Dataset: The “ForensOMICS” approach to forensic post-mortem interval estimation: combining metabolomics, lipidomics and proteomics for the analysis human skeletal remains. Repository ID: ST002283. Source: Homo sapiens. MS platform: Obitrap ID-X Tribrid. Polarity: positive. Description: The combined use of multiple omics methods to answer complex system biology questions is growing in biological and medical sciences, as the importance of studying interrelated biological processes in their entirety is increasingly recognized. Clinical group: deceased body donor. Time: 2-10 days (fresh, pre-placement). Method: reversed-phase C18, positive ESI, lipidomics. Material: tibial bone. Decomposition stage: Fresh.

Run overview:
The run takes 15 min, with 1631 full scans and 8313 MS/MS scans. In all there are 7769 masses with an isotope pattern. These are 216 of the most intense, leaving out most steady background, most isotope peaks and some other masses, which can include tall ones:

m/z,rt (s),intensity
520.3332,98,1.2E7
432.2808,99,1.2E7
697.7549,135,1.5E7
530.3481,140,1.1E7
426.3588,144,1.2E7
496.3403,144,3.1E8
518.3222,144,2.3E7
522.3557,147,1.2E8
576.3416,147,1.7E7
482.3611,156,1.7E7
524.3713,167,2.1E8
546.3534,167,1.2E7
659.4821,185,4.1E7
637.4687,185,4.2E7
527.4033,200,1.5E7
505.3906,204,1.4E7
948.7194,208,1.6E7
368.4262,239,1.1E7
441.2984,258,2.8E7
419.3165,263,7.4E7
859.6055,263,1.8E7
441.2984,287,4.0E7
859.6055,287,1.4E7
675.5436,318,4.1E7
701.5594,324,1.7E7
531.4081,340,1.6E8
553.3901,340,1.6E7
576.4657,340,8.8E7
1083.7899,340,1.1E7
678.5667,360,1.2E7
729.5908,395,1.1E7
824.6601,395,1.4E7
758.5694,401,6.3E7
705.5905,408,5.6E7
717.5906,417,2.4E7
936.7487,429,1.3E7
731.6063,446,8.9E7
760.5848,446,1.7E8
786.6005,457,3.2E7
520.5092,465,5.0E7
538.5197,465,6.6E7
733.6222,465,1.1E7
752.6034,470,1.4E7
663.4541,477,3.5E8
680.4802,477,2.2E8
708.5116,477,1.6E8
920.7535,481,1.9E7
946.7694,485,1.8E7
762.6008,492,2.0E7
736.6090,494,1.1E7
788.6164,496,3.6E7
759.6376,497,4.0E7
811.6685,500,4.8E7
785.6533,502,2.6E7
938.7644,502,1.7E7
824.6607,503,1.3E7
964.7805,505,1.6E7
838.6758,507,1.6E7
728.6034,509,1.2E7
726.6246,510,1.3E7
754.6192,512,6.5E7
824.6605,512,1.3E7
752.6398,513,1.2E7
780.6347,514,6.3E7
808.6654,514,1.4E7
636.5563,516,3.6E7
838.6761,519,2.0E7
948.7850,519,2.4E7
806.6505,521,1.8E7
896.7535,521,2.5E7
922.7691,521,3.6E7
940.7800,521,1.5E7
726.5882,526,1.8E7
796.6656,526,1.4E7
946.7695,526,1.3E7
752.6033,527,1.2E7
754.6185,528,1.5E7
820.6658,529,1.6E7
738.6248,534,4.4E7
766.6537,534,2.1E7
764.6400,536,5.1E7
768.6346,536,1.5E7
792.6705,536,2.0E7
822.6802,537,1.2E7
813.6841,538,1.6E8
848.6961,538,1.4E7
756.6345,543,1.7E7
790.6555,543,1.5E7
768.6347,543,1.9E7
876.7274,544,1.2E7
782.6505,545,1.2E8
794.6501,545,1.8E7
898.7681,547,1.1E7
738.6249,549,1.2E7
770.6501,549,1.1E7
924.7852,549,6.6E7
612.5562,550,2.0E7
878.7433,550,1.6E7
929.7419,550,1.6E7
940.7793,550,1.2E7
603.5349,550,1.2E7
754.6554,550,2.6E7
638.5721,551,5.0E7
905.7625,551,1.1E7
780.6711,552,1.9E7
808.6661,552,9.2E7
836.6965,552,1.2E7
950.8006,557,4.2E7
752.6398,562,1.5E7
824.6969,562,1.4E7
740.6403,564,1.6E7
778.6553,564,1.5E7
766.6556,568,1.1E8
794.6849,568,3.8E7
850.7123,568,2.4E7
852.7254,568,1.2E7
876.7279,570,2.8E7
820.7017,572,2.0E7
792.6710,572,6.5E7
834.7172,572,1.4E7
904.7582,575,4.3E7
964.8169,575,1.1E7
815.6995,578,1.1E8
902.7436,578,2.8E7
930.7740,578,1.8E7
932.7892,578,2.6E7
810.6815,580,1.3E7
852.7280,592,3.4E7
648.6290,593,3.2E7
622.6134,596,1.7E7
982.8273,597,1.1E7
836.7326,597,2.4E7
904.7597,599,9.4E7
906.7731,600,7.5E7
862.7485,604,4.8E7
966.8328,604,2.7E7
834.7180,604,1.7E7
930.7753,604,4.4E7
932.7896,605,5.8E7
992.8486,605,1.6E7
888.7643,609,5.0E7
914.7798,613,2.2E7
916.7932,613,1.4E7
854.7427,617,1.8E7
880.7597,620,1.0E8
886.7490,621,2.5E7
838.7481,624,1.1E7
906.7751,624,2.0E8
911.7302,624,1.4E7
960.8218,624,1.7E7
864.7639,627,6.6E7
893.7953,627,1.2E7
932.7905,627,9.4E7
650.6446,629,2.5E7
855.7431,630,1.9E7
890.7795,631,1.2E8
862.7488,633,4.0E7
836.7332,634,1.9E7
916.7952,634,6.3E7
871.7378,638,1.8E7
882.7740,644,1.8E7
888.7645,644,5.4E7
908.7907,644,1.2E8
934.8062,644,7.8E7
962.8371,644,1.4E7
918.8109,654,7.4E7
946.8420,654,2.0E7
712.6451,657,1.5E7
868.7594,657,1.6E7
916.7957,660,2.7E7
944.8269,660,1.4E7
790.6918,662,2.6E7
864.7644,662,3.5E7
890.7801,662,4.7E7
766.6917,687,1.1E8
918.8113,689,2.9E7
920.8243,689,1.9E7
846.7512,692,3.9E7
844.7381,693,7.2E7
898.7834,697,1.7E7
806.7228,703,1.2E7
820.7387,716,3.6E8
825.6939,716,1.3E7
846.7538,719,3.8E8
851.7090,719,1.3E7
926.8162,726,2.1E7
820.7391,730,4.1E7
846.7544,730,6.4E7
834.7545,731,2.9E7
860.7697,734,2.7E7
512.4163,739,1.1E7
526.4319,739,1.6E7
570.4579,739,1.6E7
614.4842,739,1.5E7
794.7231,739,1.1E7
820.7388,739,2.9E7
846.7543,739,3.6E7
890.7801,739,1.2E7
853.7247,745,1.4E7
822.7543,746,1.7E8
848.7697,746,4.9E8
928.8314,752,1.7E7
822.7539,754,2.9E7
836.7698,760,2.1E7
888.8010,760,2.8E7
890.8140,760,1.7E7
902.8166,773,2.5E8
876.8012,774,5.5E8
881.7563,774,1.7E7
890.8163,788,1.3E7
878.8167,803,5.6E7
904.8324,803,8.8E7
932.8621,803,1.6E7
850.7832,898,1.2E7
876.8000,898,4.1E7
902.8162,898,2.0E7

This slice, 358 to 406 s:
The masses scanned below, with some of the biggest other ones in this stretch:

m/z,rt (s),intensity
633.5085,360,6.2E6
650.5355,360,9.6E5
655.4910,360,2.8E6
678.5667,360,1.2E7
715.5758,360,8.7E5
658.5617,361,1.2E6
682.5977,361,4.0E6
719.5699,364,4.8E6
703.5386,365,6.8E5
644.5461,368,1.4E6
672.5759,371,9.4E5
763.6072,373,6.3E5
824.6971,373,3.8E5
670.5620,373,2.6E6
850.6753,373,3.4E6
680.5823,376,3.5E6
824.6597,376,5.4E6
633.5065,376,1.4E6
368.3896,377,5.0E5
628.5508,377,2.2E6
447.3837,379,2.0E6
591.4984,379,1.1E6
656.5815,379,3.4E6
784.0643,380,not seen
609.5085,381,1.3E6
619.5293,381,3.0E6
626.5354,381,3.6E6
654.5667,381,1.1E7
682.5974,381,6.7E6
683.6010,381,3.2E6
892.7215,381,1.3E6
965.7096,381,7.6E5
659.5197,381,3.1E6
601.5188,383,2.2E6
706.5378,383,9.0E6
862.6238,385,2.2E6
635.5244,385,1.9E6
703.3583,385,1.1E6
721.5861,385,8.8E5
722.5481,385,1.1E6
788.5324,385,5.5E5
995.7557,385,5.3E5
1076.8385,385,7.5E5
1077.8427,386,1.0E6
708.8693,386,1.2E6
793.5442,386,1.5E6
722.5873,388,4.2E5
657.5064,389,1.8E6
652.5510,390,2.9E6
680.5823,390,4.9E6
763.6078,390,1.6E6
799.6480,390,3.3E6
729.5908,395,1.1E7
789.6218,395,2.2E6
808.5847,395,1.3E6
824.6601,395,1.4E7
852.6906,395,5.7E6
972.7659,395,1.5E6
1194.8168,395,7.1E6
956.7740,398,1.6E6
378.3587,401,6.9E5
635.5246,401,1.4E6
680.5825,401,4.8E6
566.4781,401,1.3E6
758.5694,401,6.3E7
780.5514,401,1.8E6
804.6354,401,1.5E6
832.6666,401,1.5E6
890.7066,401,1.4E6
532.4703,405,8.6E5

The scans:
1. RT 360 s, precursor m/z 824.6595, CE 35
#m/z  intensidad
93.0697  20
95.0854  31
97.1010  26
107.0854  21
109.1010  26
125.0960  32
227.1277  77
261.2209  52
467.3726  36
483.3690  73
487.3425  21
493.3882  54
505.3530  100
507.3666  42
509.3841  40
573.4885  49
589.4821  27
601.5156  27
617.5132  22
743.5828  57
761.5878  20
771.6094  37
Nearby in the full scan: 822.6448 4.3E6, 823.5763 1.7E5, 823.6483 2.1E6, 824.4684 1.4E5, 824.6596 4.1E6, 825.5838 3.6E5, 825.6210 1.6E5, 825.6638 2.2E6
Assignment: Best ion formula, uncertain: C48H90NO9+. This scan alone may not settle the call. (p = 0.77).
Fragment ions: 93.0697: C7H9+; 95.0854: C7H11+; 97.1010: C7H13+; 107.0854: C8H11+; 109.1010: C8H13+; 125.0960: C8H13O+; 227.1277: C12H19O4+; 261.2209: C18H29O+; 467.3726: C28H51O5+; 483.3690: C28H51O6+; 493.3882: C30H53O5+; 507.3666: C30H51O6+; 509.3841: C30H53O6+; 573.4885: C37H65O4+; 589.4821: C37H65O5+; 601.5156: C39H69O4+; 617.5132: C39H69O5+; 743.5828: C46H79O7+; 761.5878: C46H81O8+; 771.6094: C48H83O7+ (2 H2O + NH3 lost)

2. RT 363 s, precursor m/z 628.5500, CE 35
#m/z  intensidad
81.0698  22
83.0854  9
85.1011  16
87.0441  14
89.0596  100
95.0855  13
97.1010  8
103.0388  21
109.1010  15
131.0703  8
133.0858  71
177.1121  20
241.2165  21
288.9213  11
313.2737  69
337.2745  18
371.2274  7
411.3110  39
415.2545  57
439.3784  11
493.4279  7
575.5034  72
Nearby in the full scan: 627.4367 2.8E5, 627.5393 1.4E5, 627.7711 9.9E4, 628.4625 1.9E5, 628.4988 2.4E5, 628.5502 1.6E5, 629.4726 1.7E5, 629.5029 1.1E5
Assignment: Best ion formula, uncertain: C37H74NO6+. The spectrum may be mixed.
Fragment ions: 81.0698: C6H9+; 83.0854: C6H11+; 85.1011: C6H13+; 87.0441: C4H7O2+; 95.0855: C7H11+; 97.1010: C7H13+; 103.0388: C4H7O3+; 109.1010: C8H13+; 131.0703: C6H11O3+; 241.2165: C15H29O2+; 313.2737: C19H37O3+; 337.2745: C21H37O3+; 439.3784: C27H51O4+ (C10H23NO2 lost); 575.5034: C37H67O4+ (2 H2O + NH3 lost)

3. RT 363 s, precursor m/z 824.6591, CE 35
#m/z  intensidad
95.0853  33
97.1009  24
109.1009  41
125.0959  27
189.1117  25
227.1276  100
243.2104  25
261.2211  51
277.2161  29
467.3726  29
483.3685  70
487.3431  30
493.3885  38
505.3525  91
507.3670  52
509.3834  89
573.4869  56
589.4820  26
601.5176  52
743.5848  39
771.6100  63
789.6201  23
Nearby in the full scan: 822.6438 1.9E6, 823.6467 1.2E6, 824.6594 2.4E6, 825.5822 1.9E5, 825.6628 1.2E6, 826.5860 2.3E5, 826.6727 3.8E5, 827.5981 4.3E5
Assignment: Best ion formula, uncertain: C48H90NO9+.
Fragment ions: 95.0853: C7H11+; 97.1009: C7H13+; 109.1009: C8H13+; 125.0959: C8H13O+; 189.1117: C9H17O4+; 227.1276: C12H19O4+; 243.2104: C18H27+; 261.2211: C18H29O+; 277.2161: C18H29O2+; 467.3726: C28H51O5+; 483.3685: C28H51O6+; 493.3885: C30H53O5+; 507.3670: C30H51O6+; 509.3834: C30H53O6+; 573.4869: C37H65O4+; 589.4820: C37H65O5+; 601.5176: C39H69O4+; 771.6100: C48H83O7+ (2 H2O + NH3 lost); 789.6201: C48H85O8+ (H2O + NH3 lost)

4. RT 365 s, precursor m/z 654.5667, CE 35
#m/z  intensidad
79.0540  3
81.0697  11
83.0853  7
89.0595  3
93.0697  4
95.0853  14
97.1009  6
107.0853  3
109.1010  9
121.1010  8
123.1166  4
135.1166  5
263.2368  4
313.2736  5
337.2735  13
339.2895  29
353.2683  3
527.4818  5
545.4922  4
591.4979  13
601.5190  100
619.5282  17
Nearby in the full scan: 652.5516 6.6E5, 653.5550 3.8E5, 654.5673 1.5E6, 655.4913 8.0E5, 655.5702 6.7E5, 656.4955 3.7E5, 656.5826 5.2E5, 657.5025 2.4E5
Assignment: Likely formula C39H72O6 ([M+NH4]+, ion C39H76NO6+). (p = 0.98).
Fragment ions: 81.0697: C6H9+; 83.0853: C6H11+; 93.0697: C7H9+; 95.0853: C7H11+; 97.1009: C7H13+; 109.1010: C8H13+; 121.1010: C9H13+; 123.1166: C9H15+; 135.1166: C10H15+; 313.2736: C19H37O3+; 337.2735: C21H37O3+; 339.2895: C21H39O3+; 527.4818: C36H63O2+; 545.4922: C36H65O3+; 591.4979: C37H67O5+; 601.5190: C39H69O4+ (2 H2O + NH3 lost); 619.5282: C39H71O5+ (H2O + NH3 lost)

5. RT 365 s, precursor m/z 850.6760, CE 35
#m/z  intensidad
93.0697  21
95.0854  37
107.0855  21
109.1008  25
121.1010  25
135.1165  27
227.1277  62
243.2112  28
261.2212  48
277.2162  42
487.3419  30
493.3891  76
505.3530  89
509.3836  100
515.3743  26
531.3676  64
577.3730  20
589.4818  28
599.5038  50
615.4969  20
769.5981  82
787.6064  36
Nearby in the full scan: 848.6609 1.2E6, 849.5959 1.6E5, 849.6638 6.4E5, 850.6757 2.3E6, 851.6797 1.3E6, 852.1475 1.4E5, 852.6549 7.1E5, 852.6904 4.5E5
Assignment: By mass alone: 135.1165 C10H15+, 121.1010 C9H13+, 109.1008 C8H13+, 107.0855 C8H11+, 95.0854 C7H11+, 93.0697 C7H9+. No formula scored well. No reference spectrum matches.

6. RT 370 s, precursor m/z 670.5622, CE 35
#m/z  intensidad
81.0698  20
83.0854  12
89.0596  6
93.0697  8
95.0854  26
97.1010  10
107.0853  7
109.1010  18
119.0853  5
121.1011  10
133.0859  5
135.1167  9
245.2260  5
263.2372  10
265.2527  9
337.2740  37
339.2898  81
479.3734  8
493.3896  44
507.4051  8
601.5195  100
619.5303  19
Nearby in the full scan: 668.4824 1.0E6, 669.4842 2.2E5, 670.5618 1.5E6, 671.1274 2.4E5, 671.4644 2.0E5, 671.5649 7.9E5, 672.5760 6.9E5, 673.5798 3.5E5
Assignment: Ion formula C39H76NO7+; adduct and structure open. (p = 0.91).
Fragment ions: 81.0698: C6H9+; 83.0854: C6H11+; 93.0697: C7H9+; 95.0854: C7H11+; 97.1010: C7H13+; 107.0853: C8H11+; 109.1010: C8H13+; 119.0853: C9H11+; 121.1011: C9H13+; 135.1167: C10H15+; 245.2260: C18H29+; 263.2372: C18H31O+; 265.2527: C18H33O+; 337.2740: C21H37O3+; 339.2898: C21H39O3+

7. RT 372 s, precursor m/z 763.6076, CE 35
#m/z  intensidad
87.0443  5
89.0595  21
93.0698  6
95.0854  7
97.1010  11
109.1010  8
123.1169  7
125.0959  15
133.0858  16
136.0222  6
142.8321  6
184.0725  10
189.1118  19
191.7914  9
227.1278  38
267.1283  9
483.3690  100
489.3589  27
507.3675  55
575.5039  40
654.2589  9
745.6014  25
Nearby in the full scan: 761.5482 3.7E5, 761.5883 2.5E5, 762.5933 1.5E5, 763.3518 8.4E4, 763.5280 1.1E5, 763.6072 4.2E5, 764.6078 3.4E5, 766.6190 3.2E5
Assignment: Best ion formula, uncertain: C46H83O8+.
Fragment ions: 87.0443: C4H7O2+; 93.0698: C7H9+; 95.0854: C7H11+; 97.1010: C7H13+; 109.1010: C8H13+; 123.1169: C9H15+; 125.0959: C8H13O+; 189.1118: C9H17O4+; 227.1278: C12H19O4+; 483.3690: C28H51O6+; 489.3589: C30H49O5+; 507.3675: C30H51O6+; 575.5039: C37H67O4+ (C9H16O4 lost)

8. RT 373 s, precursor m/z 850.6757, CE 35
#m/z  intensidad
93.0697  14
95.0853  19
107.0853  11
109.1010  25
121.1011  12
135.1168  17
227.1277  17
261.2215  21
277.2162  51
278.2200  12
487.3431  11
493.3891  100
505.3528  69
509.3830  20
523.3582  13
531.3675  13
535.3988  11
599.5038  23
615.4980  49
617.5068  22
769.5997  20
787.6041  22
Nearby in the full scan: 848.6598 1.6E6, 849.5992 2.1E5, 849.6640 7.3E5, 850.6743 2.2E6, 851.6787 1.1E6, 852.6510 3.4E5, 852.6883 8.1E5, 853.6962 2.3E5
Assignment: Best ion formula, uncertain: C50H92NO9+. (p = 0.66).
Fragment ions: 93.0697: C7H9+; 95.0853: C7H11+; 107.0853: C8H11+; 109.1010: C8H13+; 121.1011: C9H13+; 135.1168: C10H15+; 227.1277: C12H19O4+; 261.2215: C18H29O+; 277.2162: C18H29O2+; 493.3891: C30H53O5+; 505.3528: C30H49O6+; 509.3830: C30H53O6+; 535.3988: C32H55O6+; 599.5038: C39H67O4+; 615.4980: C39H67O5+; 769.5997: C48H81O7+; 787.6041: C48H83O8+

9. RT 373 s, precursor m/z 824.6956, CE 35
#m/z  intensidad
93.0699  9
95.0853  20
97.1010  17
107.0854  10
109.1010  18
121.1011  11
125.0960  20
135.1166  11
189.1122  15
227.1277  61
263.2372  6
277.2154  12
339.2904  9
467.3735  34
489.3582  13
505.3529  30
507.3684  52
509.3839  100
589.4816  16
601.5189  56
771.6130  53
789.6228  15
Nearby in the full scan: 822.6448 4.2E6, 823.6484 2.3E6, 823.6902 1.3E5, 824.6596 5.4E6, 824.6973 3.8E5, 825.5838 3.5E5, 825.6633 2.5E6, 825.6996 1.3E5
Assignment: Best ion formula, uncertain: C49H94NO8+. The spectrum may be mixed.
Fragment ions: 93.0699: C7H9+; 95.0853: C7H11+; 97.1010: C7H13+; 107.0854: C8H11+; 109.1010: C8H13+; 121.1011: C9H13+; 125.0960: C8H13O+; 135.1166: C10H15+; 189.1122: C9H17O4+; 227.1277: C12H19O4+; 263.2372: C18H31O+; 277.2154: C18H29O2+; 339.2904: C21H39O3+; 467.3735: C28H51O5+; 509.3839: C30H53O6+

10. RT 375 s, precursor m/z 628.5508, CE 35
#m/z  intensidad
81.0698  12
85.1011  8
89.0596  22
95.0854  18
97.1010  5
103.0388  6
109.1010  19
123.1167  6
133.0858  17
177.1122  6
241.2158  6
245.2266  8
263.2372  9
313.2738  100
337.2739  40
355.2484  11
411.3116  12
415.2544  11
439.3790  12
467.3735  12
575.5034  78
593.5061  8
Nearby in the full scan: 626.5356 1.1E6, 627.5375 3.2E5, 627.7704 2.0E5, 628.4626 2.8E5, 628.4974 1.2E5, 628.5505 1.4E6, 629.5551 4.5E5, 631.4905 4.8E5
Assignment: Likely formula C37H70O6 ([M+NH4]+, ion C37H74NO6+). (p = 0.96).
Fragment ions: 81.0698: C6H9+; 85.1011: C6H13+; 95.0854: C7H11+; 97.1010: C7H13+; 103.0388: C4H7O3+; 109.1010: C8H13+; 123.1167: C9H15+; 241.2158: C15H29O2+; 245.2266: C18H29+; 263.2372: C18H31O+; 313.2738: C19H37O3+; 337.2739: C21H37O3+; 439.3790: C27H51O4+ (C10H23NO2 lost); 575.5034: C37H67O4+ (2 H2O + NH3 lost)

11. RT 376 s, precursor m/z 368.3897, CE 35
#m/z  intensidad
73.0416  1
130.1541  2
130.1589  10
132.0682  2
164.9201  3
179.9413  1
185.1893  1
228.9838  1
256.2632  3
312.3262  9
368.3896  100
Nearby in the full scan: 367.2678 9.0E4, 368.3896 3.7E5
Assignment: Likely formula C24H49NO ([M+H]+, ion C24H50NO+). This scan alone may not settle the call. (p = 0.92).
Possible structures for C24H49NO [M+H]+ (probability): N,N-dibutylhexadecanamide, CCCCCCCCCCCCCCCC(=O)N(CCCC)CCCC: 45%; not listed: 55%
Fragment ions: 130.1589: C8H20N+; 185.1893: C12H25O+ (C12H25N lost); 256.2632: C16H34NO+ (C8H16 lost); 312.3262: C20H42NO+ (C4H8 lost); 368.3896: C24H50NO+ precursor

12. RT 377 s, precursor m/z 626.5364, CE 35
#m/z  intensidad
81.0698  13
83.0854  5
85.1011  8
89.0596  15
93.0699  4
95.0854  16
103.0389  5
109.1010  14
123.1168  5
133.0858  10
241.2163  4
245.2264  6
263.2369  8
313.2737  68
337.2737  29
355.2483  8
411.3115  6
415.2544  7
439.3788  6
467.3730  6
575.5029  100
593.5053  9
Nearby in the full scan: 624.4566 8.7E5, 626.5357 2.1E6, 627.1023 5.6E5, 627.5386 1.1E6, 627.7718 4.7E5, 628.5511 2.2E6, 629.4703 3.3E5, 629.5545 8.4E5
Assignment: Best ion formula, uncertain: C37H72NO6+. (p = 0.65).
Fragment ions: 81.0698: C6H9+; 83.0854: C6H11+; 85.1011: C6H13+; 95.0854: C7H11+; 103.0389: C4H7O3+; 109.1010: C8H13+; 123.1168: C9H15+; 245.2264: C18H29+; 263.2369: C18H31O+; 313.2737: C19H37O3+; 337.2737: C21H37O3+; 355.2483: C20H35O5+; 411.3115: C24H43O5+; 439.3788: C27H51O4+ (C10H21NO2 lost); 467.3730: C28H51O5+ (C9H21NO lost)

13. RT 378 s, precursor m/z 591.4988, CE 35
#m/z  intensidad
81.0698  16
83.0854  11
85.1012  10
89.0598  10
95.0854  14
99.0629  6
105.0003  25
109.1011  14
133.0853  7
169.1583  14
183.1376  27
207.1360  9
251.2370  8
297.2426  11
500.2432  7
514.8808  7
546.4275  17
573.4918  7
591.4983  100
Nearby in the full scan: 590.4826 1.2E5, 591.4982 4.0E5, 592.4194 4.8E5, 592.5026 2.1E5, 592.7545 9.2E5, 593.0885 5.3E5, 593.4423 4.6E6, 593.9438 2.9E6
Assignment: Best ion formula, uncertain: C37H67O5+. (p = 0.69).
Possible structures for C37H66O5 [M+H]+ (probability): CCCCCCCCCCCCC=CC(O)C1CCC(C(O)CCCCCCCCCCCCC2=CC(C)OC2=O)O1: 10%; CCCCCCCCCCCCCCC(O)C1CCC(C(O)CCCCCCCCCC=CCC2=CC(C)OC2=O)O1: 6%; CCCCCCCCCCCCC(O)C1CCC(C(O)C=CCCCCCCCCCCCCC2=CC(C)OC2=O)O1: 5%; not listed: 79%
Fragment ions: 81.0698: C6H9+; 83.0854: C6H11+; 85.1012: C6H13+; 95.0854: C7H11+; 109.1011: C8H13+; 169.1583: C11H21O+; 183.1376: C11H19O2+; 251.2370: C17H31O+; 297.2426: C18H33O3+; 591.4983: C37H67O5+ precursor

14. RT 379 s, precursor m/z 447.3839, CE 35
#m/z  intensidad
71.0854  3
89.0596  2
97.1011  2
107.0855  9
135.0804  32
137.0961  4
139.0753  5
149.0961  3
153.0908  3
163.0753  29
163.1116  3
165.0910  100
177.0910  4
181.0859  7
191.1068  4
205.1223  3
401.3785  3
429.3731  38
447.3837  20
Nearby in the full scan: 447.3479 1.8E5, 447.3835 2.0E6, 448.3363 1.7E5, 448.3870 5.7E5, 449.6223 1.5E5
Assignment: [M+H]+ of C29H50O3; a weak lead is Tocopherylquinone, CC1=C(C)C(=O)C(CCC(C)(O)CCCC(C)CCCC(C)CCCC(C)C)=C(C)C1=O or something close to it. (p = 0.51).
Fragment ions: 107.0855: C8H11+; 135.0804: C9H11O+; 139.0753: C8H11O2+; 163.0753: C10H11O2+; 165.0910: C10H13O2+; 181.0859: C10H13O3+; 429.3731: C29H49O2+ (H2O lost); 447.3837: C29H51O3+ precursor

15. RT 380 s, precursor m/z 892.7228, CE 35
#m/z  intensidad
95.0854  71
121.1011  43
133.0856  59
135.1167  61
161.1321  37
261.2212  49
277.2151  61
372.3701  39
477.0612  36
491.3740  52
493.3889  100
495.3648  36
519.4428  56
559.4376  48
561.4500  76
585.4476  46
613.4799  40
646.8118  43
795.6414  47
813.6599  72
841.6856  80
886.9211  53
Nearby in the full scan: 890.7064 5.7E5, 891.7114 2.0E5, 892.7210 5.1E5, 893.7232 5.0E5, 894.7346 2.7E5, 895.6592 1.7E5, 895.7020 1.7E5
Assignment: By mass alone: 161.1321 C12H17+, 135.1167 C10H15+, 121.1011 C9H13+, 95.0854 C7H11+. No formula scored well. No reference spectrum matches.

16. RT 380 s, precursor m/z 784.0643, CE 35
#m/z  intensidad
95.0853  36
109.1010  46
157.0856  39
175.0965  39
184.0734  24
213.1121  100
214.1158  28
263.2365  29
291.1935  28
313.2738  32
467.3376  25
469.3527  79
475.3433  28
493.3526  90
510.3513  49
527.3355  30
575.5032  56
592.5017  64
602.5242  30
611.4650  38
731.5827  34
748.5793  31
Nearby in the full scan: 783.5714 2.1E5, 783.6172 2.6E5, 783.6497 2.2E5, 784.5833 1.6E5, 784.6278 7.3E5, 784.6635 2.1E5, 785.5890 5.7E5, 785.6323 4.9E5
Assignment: By mass alone: 157.0856 C8H13O3+, 109.1010 C8H13+, 95.0853 C7H11+. No formula scored well. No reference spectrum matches.

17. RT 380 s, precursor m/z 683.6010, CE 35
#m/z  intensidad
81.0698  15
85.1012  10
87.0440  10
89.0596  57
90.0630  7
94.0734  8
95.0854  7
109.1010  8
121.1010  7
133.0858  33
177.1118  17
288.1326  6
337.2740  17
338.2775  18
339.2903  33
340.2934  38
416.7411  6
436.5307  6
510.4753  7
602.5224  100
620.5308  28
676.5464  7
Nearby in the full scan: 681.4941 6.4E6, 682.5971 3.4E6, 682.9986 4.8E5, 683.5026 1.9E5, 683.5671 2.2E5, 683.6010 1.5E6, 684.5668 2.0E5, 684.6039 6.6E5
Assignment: Ion formula C41H80NO6+; adduct and structure open. What was isolated is the M+1 isotope of that ion. (p = 0.94)

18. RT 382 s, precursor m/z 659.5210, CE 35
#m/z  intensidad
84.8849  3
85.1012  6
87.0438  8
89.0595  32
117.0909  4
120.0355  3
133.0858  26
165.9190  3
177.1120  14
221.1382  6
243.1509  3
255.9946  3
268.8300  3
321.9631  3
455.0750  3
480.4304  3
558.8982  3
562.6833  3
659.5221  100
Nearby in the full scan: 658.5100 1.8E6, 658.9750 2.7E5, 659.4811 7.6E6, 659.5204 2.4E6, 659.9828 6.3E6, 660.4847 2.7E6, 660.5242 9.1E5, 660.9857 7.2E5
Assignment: This mass peaks at the same time as that of scan 4, and together they fit one molecule, C39H72O6, as [M+NH4]+ there and [M+Na]+ here. The ion is then C39H72NaO6+.
Fragment ions: 85.1012: C6H13+; 87.0438: C4H7O2+; 117.0909: C6H13O2+; 659.5221: C39H72NaO6+ precursor

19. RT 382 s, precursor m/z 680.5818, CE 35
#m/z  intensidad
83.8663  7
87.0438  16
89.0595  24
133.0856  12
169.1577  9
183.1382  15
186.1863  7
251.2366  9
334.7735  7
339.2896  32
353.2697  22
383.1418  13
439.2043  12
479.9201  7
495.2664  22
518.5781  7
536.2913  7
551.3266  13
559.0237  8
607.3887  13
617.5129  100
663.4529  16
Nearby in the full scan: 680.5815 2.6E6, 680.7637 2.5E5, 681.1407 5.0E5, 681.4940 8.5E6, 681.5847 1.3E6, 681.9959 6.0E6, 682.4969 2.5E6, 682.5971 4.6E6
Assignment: Best ion formula, uncertain: C41H78NO6+.
Fragment ions: 87.0438: C4H7O2+; 169.1577: C11H21O+; 183.1382: C11H19O2+; 251.2366: C17H31O+; 339.2896: C21H39O3+; 353.2697: C21H37O4+; 617.5129: C39H69O5+

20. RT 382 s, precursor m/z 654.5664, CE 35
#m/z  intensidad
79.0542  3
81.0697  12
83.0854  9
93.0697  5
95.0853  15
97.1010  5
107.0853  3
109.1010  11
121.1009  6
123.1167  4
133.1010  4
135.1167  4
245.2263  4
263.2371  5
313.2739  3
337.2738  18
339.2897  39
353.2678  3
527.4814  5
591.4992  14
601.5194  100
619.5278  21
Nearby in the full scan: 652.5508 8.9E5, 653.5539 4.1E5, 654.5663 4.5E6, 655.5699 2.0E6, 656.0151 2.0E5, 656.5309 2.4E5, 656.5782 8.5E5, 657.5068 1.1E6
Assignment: Likely formula C39H72O6 ([M+NH4]+, ion C39H76NO6+). (p = 0.98).
Fragment ions: 81.0697: C6H9+; 83.0854: C6H11+; 93.0697: C7H9+; 95.0853: C7H11+; 97.1010: C7H13+; 109.1010: C8H13+; 121.1009: C9H13+; 263.2371: C18H31O+; 337.2738: C21H37O3+; 339.2897: C21H39O3+; 527.4814: C36H63O2+; 591.4992: C37H67O5+; 601.5194: C39H69O4+ (2 H2O + NH3 lost); 619.5278: C39H71O5+ (H2O + NH3 lost)

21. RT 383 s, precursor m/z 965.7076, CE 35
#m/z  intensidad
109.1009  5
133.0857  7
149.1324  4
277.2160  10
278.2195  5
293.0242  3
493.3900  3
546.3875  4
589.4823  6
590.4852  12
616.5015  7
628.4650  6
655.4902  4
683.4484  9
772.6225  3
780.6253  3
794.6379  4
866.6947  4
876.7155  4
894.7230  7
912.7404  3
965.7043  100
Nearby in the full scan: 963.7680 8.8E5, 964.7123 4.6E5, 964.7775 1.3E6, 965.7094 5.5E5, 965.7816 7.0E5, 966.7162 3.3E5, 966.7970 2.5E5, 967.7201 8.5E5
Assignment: By mass alone: 149.1324 C11H17+, 109.1009 C8H13+. No formula scored well. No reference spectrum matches. The spectrum may be mixed.

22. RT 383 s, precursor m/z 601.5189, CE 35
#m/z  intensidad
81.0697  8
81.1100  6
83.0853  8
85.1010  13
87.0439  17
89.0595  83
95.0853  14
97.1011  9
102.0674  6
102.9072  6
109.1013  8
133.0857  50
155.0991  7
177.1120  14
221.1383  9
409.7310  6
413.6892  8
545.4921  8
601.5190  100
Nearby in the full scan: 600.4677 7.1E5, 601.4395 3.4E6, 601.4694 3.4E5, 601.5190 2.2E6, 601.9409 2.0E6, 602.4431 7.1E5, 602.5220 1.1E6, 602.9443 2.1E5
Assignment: Ion formula C39H69O4+; adduct and structure open. Another ion of the same compound would help confirm this. (p = 0.94).
Fragment ions: 81.0697: C6H9+; 83.0853: C6H11+; 85.1010: C6H13+; 87.0439: C4H7O2+; 95.0853: C7H11+; 97.1011: C7H13+; 109.1013: C8H13+; 545.4921: C36H65O3+ (C3H4O lost); 601.5190: C39H69O4+ precursor

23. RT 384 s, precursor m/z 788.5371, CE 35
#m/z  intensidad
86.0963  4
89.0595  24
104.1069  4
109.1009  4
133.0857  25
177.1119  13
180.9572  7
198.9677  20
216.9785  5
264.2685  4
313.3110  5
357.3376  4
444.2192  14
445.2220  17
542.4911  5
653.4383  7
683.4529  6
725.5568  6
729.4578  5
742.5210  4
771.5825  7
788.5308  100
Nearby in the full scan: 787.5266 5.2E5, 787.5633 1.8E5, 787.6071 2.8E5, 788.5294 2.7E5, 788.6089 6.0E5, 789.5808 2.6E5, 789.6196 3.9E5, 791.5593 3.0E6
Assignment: Best ion formula, uncertain: C38H78NO15+. This spectrum alone may not be enough to confirm it. (p = 0.69) The spectrum may be mixed.
Possible structures for C38H74O15 [M+NH4]+ (probability): CCCCCCCCCCCC(=O)OCCOCCOCCOCCOCCOCCOCCOCCOCCOCCOCCOCCOC(C)=O: 8%; CCCCCCCCCCCC(=O)OCCOCCOCCOCCOCCOCCOCCOCCOCCOCCOCCOCCC(=O)OC: 4%; not listed: 88%
Fragment ions: 89.0595: C4H9O2+; 109.1009: C8H13+; 177.1119: C8H17O4+; 264.2685: C18H34N+; 313.3110: C20H41O2+; 357.3376: C25H43N+•; 542.4911: C36H64NO2+; 788.5308: C38H78NO15+ precursor

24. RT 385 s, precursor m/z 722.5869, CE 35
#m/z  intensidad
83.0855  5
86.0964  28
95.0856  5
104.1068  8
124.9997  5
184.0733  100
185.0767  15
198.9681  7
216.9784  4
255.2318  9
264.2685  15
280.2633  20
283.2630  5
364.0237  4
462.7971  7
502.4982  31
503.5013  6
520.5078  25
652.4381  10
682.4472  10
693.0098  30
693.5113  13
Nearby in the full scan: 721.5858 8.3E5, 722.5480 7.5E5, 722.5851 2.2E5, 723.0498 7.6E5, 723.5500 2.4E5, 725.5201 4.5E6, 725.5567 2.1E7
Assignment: By mass alone: 104.1068 C5H14NO+, 95.0856 C7H11+, 86.0964 C5H12N+. No formula scored well. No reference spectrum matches. The spectrum may be mixed.

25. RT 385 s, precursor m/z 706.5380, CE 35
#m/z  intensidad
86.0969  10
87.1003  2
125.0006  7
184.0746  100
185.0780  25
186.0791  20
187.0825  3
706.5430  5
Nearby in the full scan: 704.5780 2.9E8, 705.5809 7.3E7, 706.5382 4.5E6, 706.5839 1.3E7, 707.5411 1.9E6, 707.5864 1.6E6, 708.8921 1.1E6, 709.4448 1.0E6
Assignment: Likely formula C38H76NO8P ([M+H]+, ion C38H77NO8P+). This scan alone may not settle the call. (p = 0.92) The spectrum may be mixed.
Fragment ions: 86.0969: C5H12N+; 184.0746: C12H10NO+; 706.5430: C38H77NO8P+ precursor

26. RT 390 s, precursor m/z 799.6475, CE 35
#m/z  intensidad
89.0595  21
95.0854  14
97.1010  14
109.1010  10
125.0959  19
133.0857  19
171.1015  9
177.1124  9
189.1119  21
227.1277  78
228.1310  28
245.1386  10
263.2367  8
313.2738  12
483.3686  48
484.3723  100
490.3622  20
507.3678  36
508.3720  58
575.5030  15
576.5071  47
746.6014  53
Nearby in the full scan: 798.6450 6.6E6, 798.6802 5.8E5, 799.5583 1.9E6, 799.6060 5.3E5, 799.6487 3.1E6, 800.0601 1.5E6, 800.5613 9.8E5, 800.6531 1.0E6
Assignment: By mass alone: 171.1015 C9H15O3+, 125.0959 C8H13O+, 109.1010 C8H13+, 97.1010 C7H13+, 95.0854 C7H11+, 89.0595 C4H9O2+. Commonly read as 89.0595 (polyethylene glycol unit), though other structures fit. No formula scored well. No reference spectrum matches. The spectrum may be mixed.

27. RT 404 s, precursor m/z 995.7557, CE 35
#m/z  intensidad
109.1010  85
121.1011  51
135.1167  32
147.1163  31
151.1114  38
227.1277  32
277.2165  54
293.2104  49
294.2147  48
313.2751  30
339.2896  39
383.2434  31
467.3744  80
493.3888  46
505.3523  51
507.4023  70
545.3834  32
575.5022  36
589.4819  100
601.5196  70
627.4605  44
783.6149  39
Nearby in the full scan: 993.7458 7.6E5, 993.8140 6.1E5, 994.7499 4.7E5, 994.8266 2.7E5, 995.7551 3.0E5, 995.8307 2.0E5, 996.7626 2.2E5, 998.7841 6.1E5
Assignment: By mass alone: 151.1114 C10H15O+, 147.1163 C11H15+, 135.1167 C10H15+, 121.1011 C9H13+, 109.1010 C8H13+. No formula scored well. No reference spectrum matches.

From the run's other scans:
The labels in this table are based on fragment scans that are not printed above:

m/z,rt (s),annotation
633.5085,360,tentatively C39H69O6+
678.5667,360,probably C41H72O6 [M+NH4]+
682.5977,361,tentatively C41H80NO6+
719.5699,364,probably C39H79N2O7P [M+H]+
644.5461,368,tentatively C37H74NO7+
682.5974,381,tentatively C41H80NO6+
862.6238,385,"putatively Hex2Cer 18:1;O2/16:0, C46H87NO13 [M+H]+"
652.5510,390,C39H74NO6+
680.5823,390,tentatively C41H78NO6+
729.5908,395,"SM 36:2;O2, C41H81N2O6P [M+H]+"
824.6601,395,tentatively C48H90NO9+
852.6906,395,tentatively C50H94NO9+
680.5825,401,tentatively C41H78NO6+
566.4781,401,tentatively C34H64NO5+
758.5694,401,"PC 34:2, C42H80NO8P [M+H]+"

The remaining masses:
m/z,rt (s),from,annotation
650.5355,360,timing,probably [M+NH4]+ of the molecule that gives 633.5085 (tentatively C39H68O6)
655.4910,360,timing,probably [M+Na]+ of the molecule that gives 633.5085 (tentatively C39H68O6)
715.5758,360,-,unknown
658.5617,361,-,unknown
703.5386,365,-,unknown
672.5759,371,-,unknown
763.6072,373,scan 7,tentatively C46H83O8+
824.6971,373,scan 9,tentatively C49H94NO8+ (the spectrum may be mixed)
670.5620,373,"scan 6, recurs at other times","C39H76NO7+ (perhaps background, or a peak's tail)"
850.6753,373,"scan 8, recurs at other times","tentatively C50H92NO9+ (perhaps background, or a peak's tail)"
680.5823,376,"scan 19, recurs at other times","tentatively C41H78NO6+ (perhaps background, or a peak's tail)"
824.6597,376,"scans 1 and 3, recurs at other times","tentatively C48H90NO9+ (perhaps background, or a peak's tail)"
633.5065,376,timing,probably [M+Na]+ of the molecule that gives 628.5508 (C37H70O6)
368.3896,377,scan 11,probably C24H49NO [M+H]+
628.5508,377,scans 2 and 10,probably C37H70O6 [M+NH4]+
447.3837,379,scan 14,"tentatively Tocopherylquinone or an isomer, C29H50O3 [M+H]+"
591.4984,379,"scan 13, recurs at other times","tentatively C37H67O5+ (perhaps background, or a peak's tail)"
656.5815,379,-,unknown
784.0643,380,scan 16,unknown
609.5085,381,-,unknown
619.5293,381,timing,probably [M+H-H2O]+ of the molecule that gives 654.5667 (C39H72O6)
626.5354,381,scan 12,tentatively C37H72NO6+
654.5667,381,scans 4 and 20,probably C39H72O6 [M+NH4]+
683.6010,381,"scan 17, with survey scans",probably an isotope peak of 682.5974
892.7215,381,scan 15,unknown
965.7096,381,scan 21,unknown
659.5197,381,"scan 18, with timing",probably [M+Na]+ of the molecule that gives 654.5667 (C39H72O6)
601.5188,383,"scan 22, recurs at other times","probably C39H69O4+ (perhaps background, or a peak's tail)"
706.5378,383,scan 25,probably C38H76NO8P [M+H]+ (the spectrum may be mixed)
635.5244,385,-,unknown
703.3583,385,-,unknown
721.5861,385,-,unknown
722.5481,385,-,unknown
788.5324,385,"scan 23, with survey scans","probably an isotope peak of 787.5267, and not the ion that its scan alone suggests"
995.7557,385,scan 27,unknown
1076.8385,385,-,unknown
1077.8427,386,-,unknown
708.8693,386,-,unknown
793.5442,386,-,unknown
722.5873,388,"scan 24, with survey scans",probably an isotope peak of 721.5861
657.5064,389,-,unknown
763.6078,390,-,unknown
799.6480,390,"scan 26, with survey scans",probably an isotope peak of 798.6442
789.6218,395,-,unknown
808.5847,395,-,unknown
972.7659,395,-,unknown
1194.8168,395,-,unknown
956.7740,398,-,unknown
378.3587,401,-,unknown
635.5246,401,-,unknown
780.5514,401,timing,probably [M+Na]+ of the molecule that gives 758.5694 (PC 34:2)
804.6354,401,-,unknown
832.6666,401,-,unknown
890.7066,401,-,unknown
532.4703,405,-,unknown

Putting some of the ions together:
- At 360 s, 3 masses probably come from one molecule, C39H68O6: 633.5085 [M+H]+, 655.4910 [M+Na]+ and 650.5355 [M+NH4]+.
- At 377 s, 2 masses probably come from one molecule, C37H70O6: 628.5508 [M+NH4]+ and 633.5065 [M+Na]+.
- At 381 s, 3 masses probably come from one molecule, C39H72O6: 654.5667 [M+NH4]+, 659.5197 [M+Na]+ and 619.5293 [M+H-H2O]+.
- At 401 s, 2 masses probably come from one molecule, PC 34:2 (C42H80NO8P): 758.5694 [M+H]+ and 780.5514 [M+Na]+.